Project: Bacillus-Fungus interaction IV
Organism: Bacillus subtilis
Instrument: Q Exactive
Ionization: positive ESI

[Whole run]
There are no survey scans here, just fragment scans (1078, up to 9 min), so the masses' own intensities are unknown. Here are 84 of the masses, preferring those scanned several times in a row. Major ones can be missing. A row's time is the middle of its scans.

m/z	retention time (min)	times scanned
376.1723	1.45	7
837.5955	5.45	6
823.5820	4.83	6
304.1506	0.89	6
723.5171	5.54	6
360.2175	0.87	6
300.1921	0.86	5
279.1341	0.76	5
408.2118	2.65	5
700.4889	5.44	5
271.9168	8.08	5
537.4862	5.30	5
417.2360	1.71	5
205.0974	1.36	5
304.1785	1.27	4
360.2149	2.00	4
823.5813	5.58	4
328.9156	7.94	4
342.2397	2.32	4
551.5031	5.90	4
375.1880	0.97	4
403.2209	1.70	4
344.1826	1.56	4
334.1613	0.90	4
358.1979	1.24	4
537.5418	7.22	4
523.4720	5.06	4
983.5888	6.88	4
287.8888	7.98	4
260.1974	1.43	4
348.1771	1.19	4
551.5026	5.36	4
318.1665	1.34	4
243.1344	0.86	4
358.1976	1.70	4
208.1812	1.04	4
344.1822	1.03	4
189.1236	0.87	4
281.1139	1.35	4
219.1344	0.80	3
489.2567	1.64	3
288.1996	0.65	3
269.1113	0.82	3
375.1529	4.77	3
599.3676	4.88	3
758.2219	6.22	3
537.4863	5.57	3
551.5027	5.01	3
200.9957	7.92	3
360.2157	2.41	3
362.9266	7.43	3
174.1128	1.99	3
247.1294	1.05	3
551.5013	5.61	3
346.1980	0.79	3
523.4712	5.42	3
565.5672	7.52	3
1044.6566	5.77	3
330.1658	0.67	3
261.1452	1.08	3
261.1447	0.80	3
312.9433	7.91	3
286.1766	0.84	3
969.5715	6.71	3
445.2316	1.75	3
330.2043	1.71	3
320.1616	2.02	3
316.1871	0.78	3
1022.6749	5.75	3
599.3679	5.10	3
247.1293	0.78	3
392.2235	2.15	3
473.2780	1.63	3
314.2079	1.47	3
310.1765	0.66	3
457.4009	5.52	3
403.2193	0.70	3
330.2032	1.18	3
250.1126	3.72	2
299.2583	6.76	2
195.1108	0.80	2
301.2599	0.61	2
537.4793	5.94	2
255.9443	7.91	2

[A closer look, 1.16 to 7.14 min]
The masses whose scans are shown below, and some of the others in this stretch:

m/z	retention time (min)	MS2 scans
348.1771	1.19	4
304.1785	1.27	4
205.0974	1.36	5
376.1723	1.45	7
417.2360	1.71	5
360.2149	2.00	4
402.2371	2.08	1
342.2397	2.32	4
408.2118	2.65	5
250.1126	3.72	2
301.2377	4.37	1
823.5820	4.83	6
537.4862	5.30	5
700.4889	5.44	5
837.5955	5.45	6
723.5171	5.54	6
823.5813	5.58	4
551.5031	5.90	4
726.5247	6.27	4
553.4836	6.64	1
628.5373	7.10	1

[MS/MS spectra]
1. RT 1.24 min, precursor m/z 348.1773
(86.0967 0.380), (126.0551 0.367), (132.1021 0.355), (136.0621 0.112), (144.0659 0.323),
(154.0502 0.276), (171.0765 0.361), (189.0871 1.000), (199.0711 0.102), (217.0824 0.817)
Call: C14H26N3O7+; most likely C14H25N3O7 as [M+H]+. No structure assigned. Confidence 0.98.
Chance of each structure for C14H25N3O7 [M+H]+:
- Ser-Glu-Leu, CC(C)CC(NC(=O)C(CCC(=O)O)NC(=O)C(N)CO)C(=O)O, p=0.24
- Ser-Glu-Ile, CCC(C)C(NC(=O)C(CCC(=O)O)NC(=O)C(N)CO)C(=O)O, p=0.07
- not listed, p=0.69
Peak assignments:
- 217.0824: C8H13N2O5+
- 199.0711: C8H11N2O4+
- 189.0871: C7H13N2O4+
- 171.0765: C7H11N2O3+
- 154.0502: C7H8NO3+
- 144.0659: C6H10NO3+
- 132.1021: C6H14NO2+
- 126.0551: C6H8NO2+
- 86.0967: C5H12N+

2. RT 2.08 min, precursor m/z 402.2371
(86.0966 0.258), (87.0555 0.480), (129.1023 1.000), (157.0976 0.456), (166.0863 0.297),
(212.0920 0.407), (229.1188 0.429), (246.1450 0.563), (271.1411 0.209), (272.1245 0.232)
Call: By mass alone: 157.0976 C7H13N2O2+, 129.1023 C6H13N2O+, 87.0555 C3H7N2O+, 86.0966 C5H12N+. Candidate ion formulas, none certain: C17H32N5O6+, score 0.09.

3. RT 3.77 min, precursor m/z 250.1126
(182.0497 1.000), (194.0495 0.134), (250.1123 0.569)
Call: Tentatively N-(3-methylbut-2-enyl)-2-methylsulfanyl-7H-purin-6-amine, CSc1nc(NCC=C(C)C)c2[nH]cnc2n1 (C11H15N5S, [M+H]+). Confidence 0.61.
Chance of each structure for C11H15N5S [M+H]+:
- N-(3-methylbut-2-enyl)-2-methylsulfanyl-7H-purin-6-amine, CSc1nc(NCC=C(C)C)c2[nH]cnc2n1, p=0.61
- not listed, p=0.39
Peak assignments:
- 250.1123: precursor
- 194.0495: C7H8N5S+ loss of C4H8
- 182.0497: C6H8N5S+ loss of C5H8

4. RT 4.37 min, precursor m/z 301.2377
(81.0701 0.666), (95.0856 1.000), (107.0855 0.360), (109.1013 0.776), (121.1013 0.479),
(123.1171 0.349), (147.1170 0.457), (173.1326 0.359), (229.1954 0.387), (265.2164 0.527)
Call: Mass differences fit 2 H2O to 265.2164. By mass alone: 123.1171 C9H15+, 109.1013 C8H13+, 95.0856 C7H11+, 81.0701 C6H9+.

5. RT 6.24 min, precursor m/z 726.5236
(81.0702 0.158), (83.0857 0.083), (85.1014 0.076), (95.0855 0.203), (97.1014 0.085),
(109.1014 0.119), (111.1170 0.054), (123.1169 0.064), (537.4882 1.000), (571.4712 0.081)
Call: C37H77NO10P+; most likely C37H73O10P as [M+NH4]+. No structure assigned. Confidence 0.75.
Peak assignments:
- 537.4882: C34H65O4+
- 123.1169: C9H15+
- 111.1170: C8H15+
- 109.1014: C8H13+
- 97.1014: C7H13+
- 95.0855: C7H11+
- 85.1014: C6H13+
- 83.0857: C6H11+
- 81.0702: C6H9+

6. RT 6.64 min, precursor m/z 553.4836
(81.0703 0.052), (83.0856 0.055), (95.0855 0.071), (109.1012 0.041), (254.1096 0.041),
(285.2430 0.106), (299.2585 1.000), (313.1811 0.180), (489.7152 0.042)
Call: C34H65O5+; most likely C34H64O5 as [M+H]+. No structure assigned. Confidence 0.85. Class: Glycerolipids.
Peak assignments:
- 299.2585: C18H35O3+
- 285.2430: C17H33O3+
- 109.1012: C8H13+
- 95.0855: C7H11+
- 83.0856: C6H11+
- 81.0703: C6H9+

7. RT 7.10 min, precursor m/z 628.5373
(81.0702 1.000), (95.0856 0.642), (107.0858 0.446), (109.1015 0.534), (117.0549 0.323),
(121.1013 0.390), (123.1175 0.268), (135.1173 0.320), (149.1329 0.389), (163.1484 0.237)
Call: By mass alone: 163.1484 C12H19+, 149.1329 C11H17+, 135.1173 C10H15+, 123.1175 C9H15+, 121.1013 C9H13+, 117.0549 C5H9O3+, 109.1015 C8H13+, 107.0858 C8H11+, 95.0856 C7H11+, 81.0702 C6H9+.

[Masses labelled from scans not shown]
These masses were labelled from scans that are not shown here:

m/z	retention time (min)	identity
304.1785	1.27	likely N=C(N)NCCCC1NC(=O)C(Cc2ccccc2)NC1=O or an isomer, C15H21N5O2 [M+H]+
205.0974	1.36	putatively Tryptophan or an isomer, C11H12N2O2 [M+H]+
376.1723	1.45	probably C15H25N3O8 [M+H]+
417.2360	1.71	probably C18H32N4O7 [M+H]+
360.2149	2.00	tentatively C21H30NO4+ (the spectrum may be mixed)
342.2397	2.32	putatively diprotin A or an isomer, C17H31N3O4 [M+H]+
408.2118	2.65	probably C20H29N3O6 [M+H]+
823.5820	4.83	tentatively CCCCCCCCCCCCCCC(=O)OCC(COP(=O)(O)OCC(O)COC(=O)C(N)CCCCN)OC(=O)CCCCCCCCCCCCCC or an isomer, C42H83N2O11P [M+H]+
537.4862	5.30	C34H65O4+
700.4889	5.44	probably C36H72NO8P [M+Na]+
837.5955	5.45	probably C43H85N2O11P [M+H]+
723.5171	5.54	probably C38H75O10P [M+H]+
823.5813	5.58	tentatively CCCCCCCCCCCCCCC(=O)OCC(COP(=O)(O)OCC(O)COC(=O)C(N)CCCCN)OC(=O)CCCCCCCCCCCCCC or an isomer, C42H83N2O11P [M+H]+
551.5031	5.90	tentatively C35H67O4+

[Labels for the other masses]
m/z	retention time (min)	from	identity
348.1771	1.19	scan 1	probably C14H25N3O7 [M+H]+
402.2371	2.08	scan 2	unassigned
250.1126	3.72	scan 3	tentatively N-(3-methylbut-2-enyl)-2-methylsulfanyl-7H-purin-6-amine, C11H15N5S [M+H]+
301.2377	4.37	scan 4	unassigned
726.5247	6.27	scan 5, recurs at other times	probably C37H73O10P [M+NH4]+ (perhaps background, or a peak's tail)
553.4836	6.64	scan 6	probably C34H64O5 [M+H]+
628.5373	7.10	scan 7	unassigned